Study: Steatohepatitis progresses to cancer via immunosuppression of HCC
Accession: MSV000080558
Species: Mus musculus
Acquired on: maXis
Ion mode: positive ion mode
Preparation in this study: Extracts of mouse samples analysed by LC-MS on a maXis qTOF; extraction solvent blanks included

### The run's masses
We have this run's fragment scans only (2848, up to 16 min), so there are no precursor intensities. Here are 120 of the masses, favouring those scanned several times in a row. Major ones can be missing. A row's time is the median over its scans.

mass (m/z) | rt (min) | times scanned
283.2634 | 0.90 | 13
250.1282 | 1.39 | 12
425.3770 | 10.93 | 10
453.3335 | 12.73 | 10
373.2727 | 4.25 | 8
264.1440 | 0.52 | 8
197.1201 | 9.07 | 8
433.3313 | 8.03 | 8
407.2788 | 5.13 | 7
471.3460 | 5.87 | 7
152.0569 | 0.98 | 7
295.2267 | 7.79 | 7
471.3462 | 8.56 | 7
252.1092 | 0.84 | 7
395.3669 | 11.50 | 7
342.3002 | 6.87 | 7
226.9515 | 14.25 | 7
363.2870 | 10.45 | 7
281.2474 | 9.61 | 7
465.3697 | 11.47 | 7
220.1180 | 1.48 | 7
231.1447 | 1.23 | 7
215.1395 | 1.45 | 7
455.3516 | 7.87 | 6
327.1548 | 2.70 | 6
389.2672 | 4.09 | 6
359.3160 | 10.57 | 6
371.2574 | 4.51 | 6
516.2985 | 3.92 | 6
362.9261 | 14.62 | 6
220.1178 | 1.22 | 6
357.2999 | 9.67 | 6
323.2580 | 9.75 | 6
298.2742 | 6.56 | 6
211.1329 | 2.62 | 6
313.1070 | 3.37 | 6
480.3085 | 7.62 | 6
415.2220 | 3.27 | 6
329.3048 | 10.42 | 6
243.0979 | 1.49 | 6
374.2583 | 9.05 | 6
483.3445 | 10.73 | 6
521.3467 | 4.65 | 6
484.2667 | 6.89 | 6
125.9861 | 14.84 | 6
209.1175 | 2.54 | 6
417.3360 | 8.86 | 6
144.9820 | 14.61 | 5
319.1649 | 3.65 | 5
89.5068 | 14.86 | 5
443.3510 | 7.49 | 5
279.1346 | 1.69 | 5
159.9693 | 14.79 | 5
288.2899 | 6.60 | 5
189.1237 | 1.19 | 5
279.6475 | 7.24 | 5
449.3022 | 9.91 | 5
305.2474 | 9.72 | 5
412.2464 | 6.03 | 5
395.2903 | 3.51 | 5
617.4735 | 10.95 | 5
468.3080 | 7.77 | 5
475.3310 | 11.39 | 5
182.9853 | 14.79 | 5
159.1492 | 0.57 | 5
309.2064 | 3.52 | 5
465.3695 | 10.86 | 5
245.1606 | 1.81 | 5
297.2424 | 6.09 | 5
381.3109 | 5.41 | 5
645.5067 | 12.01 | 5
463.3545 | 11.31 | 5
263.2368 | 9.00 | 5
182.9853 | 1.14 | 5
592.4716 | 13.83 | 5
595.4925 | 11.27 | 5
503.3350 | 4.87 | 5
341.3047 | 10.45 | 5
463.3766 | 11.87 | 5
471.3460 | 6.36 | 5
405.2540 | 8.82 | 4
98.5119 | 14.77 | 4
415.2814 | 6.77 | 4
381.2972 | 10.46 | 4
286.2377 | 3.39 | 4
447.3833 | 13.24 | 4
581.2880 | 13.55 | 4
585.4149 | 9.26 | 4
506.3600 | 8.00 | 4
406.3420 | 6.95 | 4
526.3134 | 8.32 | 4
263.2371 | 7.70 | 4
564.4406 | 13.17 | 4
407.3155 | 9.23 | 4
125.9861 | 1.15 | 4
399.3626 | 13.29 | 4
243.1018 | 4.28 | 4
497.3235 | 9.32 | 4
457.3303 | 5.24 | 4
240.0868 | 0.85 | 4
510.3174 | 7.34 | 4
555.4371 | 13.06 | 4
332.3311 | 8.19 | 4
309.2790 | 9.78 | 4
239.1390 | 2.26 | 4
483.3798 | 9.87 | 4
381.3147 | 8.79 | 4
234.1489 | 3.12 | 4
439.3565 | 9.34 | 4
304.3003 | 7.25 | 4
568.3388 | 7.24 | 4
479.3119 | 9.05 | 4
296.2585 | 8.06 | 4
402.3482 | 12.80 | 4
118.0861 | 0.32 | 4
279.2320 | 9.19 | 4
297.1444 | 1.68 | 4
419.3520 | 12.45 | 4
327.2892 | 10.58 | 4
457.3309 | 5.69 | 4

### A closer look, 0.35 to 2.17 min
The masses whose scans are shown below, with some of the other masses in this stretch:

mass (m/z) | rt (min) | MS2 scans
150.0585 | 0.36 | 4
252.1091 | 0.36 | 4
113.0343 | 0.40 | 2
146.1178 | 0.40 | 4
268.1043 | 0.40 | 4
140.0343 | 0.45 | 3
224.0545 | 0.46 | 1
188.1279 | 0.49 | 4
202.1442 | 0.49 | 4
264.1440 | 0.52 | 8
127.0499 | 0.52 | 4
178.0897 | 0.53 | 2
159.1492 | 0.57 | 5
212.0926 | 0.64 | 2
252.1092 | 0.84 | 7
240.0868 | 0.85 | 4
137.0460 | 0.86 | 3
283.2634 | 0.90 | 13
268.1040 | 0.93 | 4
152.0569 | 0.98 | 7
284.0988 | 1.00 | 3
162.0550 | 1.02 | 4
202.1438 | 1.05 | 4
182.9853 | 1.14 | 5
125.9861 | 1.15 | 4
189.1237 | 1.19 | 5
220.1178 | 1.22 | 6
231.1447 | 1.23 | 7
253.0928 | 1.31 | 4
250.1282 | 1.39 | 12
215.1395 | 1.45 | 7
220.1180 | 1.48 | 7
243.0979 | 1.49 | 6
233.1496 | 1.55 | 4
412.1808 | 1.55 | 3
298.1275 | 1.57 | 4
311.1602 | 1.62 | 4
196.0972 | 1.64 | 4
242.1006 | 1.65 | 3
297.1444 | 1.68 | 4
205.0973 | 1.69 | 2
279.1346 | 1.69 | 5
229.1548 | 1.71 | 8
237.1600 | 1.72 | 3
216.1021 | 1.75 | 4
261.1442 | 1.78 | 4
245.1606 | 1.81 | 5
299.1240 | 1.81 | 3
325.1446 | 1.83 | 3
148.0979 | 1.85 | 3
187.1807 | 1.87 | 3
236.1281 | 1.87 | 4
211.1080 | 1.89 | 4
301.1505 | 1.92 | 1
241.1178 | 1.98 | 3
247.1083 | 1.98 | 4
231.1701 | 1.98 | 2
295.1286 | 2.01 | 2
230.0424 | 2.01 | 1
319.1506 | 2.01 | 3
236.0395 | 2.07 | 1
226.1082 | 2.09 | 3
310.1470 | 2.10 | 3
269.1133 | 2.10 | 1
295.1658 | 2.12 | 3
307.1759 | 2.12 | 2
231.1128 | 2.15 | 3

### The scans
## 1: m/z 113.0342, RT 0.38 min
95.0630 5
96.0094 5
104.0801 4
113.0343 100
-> Tentative composition C4H5N2O2+.

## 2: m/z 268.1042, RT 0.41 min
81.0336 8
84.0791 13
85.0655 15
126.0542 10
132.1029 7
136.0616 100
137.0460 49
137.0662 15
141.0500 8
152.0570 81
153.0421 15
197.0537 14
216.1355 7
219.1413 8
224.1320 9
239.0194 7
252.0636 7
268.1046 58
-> Fragments: 152.0570 C5H6N5O+, 136.0616 C5H6N5+. The ion is C10H14N5O4+. (p = 0.95).
Possible structures for C10H13N5O4 [M+H]+ (probability):
  Adenosine, Nc1ncnc2c1ncn2C1OC(CO)C(O)C1O, p=0.10
  Nc1nc(=O)c2ncn(C3OC(CO)CC3O)c2[nH]1, p=0.09
  none of these, p=0.81

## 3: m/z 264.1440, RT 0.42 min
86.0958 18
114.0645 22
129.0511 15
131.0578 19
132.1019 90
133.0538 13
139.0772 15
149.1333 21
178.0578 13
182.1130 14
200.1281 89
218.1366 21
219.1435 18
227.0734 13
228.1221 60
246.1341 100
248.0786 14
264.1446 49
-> Peaks explained: 246.1341 C11H20NO5+, 132.1019 C6H14NO2+. The ion is C11H22NO6+. (p = 0.94)

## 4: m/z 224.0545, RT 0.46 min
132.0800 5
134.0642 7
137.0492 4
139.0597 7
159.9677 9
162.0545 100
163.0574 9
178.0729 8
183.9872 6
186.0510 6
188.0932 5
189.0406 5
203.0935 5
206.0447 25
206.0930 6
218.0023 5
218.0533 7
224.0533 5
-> Precursor loses H2O to 206.0447. Tentative composition C10H10NO5+. The call may need more than this one scan. (p = 0.68).
Possible structures for C10H9NO5 [M+H]+ (probability):
  2,3-dihydro-3,5-dihydroxy-2-oxo-3-indoleacetic acid, O=C(O)CC1(O)C(=O)Nc2ccc(O)cc21, p=0.22
  none of these, p=0.78

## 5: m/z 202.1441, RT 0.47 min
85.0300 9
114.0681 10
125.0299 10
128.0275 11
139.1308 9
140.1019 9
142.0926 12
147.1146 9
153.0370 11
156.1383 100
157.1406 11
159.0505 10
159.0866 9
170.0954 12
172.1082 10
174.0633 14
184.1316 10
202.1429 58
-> The ion is C10H20NO3+. (p = 0.98)

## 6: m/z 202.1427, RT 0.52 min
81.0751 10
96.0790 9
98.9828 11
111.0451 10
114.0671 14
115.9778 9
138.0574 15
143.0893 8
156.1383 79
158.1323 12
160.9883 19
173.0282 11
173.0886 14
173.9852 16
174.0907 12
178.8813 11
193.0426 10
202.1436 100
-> Precursor loses CH2O2 to 156.1383. The ion is C10H20NO3+. A better scan would help confirm this.

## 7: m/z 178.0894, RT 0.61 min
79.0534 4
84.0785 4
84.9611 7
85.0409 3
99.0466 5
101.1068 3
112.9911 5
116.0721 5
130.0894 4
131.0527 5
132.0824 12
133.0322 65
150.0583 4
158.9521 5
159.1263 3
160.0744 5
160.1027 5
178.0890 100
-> Fragment formulas: 133.0322 C5H9O2S+, 131.0527 C6H11OS+. The ion is C7H16NO2S+. (p = 1.00)

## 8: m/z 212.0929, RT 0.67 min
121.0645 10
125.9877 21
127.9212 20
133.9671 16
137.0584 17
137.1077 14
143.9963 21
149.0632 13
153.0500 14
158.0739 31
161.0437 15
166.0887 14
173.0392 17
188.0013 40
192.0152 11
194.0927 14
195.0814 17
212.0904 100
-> No annotation.

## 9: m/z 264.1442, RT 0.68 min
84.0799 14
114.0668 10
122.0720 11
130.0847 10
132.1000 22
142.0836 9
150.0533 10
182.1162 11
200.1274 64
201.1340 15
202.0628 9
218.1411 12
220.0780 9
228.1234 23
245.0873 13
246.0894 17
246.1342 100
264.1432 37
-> The ion is C11H22NO6+. (p = 0.94)

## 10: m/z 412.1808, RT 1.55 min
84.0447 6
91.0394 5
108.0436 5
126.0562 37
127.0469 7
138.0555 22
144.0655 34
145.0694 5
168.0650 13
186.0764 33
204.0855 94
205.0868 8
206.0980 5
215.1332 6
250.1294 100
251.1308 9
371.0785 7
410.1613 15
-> Peaks explained: 250.1294 C10H20NO6+, 204.0855 C8H14NO5+, 186.0764 C8H12NO4+, 168.0650 C8H10NO3+, 144.0655 C6H10NO3+, 138.0555 C7H8NO2+. Likely formula C16H29NO11 ([M+H]+, ion C16H30NO11+). (p = 0.96). Likely class: Organooxygen compounds.
Possible structures for C16H29NO11 [M+H]+ (probability):
  CCOC1OC(CO)C(O)C(OC2OC(CO)C(O)C(O)C2O)C1NC(C)=O (in silico), p=0.16
  CCOC1OC(CO)C(O)C(OC2OC(CO)C(O)C(O)C2NC(C)=O)C1O, p=0.03
  none of these, p=0.81

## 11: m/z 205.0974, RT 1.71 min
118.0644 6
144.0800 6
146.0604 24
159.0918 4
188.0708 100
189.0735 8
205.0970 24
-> The precursor loses H3N (ammonia) to 188.0708. Tryptophan, C11H12N2O2, [M+H]+, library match (level 2). SMILES NC(Cc1c[nH]c2ccccc12)C(=O)O Could also be O=C(O)CNCc1c[nH]c2ccccc12.

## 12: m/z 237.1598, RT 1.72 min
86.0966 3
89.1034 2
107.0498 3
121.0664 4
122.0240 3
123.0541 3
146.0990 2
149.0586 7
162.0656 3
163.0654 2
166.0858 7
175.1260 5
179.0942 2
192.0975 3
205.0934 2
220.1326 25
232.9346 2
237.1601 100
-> Assigned ions: 220.1326 C13H18NO2+, 166.0858 C9H12NO2+, 122.0240 C6H4NO2+, 107.0498 C7H7O+, 86.0966 C5H12N+. The ion is C13H21N2O2+. (p = 0.98)

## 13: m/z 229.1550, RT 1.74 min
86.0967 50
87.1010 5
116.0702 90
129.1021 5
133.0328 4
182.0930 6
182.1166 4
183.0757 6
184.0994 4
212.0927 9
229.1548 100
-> Assigned product ions: 182.1166 C10H16NO2+, 129.1021 C6H13N2O+, 116.0702 C5H10NO2+, 86.0967 C5H12N+. Likely formula C11H20N2O3 ([M+H]+, ion C11H21N2O3+). (p = 0.95).
Possible structures for C11H20N2O3 [M+H]+ (probability):
  H-Ile-Pro-OH, CCC(C)C(N)C(=O)N1CCCC1C(=O)O, p=0.13
  Leucylproline, CC(C)CC(N)C(=O)N1CCCC1C(=O)O, p=0.10
  none of these, p=0.77

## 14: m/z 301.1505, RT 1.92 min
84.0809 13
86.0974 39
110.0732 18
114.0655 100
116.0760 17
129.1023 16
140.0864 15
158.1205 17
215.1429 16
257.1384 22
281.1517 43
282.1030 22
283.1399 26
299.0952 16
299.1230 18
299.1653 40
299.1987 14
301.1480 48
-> Precursor loses H2O to 283.1399. By mass alone: 129.1023 C6H13N2O+, 114.0655 C4H8N3O+, 84.0809 C5H10N+.

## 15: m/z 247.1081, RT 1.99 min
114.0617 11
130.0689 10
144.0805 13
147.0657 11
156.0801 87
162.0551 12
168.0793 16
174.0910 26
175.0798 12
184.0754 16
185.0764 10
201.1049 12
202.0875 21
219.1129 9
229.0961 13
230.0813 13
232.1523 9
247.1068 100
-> Precursor loses NH3 to 230.0813, CO to 219.1129, CH3NO to 202.0875. Fragment formulas: 230.0813 C13H12NO3+, 229.0961 C13H13N2O2+, 184.0754 C12H10NO+, 174.0910 C11H12NO+, 156.0801 C11H10N+, 144.0805 C10H10N+. Tentative composition C13H15N2O3+. (p = 0.87)

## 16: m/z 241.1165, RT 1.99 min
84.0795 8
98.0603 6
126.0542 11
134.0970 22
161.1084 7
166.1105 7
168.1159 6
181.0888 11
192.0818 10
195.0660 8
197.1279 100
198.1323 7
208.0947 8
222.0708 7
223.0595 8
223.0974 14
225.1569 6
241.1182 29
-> By mass alone: 98.0603 C5H8NO+.

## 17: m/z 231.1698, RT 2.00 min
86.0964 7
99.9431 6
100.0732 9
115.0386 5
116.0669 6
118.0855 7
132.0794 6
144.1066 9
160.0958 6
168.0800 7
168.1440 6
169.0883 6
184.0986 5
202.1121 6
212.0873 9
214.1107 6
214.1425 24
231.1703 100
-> Precursor loses NH3 to 214.1425. Peaks explained: 118.0855 C5H12NO2+, 86.0964 C5H12N+. Tentative composition C11H23N2O3+.

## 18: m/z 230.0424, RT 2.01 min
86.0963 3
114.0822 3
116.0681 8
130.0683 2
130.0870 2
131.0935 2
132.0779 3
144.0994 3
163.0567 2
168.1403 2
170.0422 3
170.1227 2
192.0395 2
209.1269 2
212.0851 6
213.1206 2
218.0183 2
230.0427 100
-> The ion is C10H9NNaO4+. This ion alone may not settle the call.

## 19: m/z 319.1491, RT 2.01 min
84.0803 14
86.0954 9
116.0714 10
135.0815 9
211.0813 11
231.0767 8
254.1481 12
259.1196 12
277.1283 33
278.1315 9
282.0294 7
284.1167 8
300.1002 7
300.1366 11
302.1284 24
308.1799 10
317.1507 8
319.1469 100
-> By mass alone: 84.0803 C5H10N+. Commonly read as 84.0803 (lysine or pipecolate immonium), though other structures fit.

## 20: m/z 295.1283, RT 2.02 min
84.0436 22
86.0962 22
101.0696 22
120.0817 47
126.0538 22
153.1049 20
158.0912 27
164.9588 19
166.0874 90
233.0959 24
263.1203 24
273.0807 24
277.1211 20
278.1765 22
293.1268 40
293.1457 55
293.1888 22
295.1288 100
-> Peaks explained: 86.0962 C5H12N+, 84.0436 C4H6NO+. Tentative composition C14H19N2O5+.

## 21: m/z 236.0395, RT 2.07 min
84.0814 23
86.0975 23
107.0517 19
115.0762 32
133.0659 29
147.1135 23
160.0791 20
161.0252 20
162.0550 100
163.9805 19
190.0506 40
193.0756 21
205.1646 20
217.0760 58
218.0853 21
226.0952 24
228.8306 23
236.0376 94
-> No confident match or formula.

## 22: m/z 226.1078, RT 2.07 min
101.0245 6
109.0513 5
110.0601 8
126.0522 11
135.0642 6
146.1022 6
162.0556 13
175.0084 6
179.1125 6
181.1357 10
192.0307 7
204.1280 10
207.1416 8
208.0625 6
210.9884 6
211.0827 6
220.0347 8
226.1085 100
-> Assigned product ions: 162.0556 C9H8NO2+, 135.0642 C5H11O4+, 110.0601 C6H8NO+. Tentative composition C11H16NO4+.

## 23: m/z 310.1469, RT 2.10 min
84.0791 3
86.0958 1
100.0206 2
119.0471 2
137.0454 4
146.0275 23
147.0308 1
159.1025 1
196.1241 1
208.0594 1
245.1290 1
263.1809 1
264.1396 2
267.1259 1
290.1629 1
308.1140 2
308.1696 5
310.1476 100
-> Likely formula C16H23NO3S ([M+H]+, ion C16H24NO3S+). A better scan would help confirm this. (p = 0.72)

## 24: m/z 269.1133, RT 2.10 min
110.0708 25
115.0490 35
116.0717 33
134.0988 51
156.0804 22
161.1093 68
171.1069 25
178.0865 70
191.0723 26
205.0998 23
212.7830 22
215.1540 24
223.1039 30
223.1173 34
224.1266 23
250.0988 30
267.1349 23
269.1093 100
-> By mass alone: 110.0708 C5H8N3+. Commonly read as 110.0708 (histidine immonium), though other structures fit.

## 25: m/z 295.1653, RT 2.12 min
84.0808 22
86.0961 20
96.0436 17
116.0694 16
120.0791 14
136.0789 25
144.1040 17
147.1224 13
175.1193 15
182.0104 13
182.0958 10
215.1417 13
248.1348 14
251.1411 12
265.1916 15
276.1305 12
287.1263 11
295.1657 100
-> The ion is C15H23N2O4+. A better scan would help confirm this.

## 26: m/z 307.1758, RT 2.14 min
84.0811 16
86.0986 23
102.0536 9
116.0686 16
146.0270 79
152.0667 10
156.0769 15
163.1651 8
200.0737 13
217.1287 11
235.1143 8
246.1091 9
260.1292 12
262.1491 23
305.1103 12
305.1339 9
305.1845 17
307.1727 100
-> By mass alone: 84.0811 C5H10N+. Commonly read as 84.0811 (lysine or pipecolate immonium), though other structures fit.

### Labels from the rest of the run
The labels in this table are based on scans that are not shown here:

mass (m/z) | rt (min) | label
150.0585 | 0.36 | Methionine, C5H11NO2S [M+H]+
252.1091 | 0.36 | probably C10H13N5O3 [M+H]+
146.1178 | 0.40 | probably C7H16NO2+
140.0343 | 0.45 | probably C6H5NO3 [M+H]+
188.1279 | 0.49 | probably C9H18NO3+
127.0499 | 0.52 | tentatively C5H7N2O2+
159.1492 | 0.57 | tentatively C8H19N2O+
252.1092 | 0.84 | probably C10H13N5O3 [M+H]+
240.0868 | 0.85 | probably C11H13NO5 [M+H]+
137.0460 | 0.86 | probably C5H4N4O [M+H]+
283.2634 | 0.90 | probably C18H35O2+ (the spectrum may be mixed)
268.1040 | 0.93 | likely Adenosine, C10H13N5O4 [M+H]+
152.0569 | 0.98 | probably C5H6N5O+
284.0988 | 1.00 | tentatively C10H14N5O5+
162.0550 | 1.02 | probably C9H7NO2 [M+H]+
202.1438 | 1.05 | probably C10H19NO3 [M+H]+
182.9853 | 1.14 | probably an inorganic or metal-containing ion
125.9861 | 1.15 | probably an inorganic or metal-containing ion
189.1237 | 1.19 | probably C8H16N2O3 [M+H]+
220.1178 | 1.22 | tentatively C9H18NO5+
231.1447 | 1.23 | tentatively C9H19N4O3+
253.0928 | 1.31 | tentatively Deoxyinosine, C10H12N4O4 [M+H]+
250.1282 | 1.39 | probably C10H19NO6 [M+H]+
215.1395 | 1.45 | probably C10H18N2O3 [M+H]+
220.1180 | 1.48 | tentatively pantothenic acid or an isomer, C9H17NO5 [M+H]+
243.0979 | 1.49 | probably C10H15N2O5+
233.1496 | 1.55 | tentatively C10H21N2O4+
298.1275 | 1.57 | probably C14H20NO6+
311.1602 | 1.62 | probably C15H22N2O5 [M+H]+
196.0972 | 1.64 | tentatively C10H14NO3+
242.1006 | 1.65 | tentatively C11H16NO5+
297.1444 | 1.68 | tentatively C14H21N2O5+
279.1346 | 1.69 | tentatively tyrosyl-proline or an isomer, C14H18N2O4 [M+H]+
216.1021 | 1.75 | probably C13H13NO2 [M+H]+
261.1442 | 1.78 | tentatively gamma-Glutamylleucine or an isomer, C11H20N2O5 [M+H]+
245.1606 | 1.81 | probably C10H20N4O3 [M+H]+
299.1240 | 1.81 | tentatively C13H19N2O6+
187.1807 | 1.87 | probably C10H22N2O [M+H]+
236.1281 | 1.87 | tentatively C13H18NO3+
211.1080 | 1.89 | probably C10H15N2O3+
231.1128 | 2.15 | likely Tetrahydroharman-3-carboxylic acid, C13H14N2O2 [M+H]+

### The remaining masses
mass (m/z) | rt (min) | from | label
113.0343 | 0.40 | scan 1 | tentatively C4H5N2O2+
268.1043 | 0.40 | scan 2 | C10H14N5O4+
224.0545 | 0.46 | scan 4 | tentatively C10H10NO5+
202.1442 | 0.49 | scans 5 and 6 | C10H20NO3+
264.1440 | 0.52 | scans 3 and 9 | C11H22NO6+
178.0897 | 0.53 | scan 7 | C7H16NO2S+
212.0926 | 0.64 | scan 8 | unknown
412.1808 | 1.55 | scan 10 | probably C16H29NO11 [M+H]+
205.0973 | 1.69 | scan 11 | putatively Tryptophan or an isomer, C11H12N2O2 [M+H]+
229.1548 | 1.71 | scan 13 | probably C11H20N2O3 [M+H]+
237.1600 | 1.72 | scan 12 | C13H21N2O2+
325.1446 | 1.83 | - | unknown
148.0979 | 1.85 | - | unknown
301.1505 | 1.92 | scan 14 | unknown
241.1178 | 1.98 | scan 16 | unknown
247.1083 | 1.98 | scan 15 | tentatively C13H15N2O3+
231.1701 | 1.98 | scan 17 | tentatively C11H23N2O3+
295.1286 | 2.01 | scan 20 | tentatively C14H19N2O5+
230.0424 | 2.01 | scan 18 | probably C10H9NNaO4+
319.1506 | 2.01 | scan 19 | unknown
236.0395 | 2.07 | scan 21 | unknown
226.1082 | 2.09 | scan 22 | tentatively C11H16NO4+
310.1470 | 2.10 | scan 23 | probably C16H23NO3S [M+H]+
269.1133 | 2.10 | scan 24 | unknown
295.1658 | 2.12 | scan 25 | probably C15H23N2O4+
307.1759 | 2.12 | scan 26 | unknown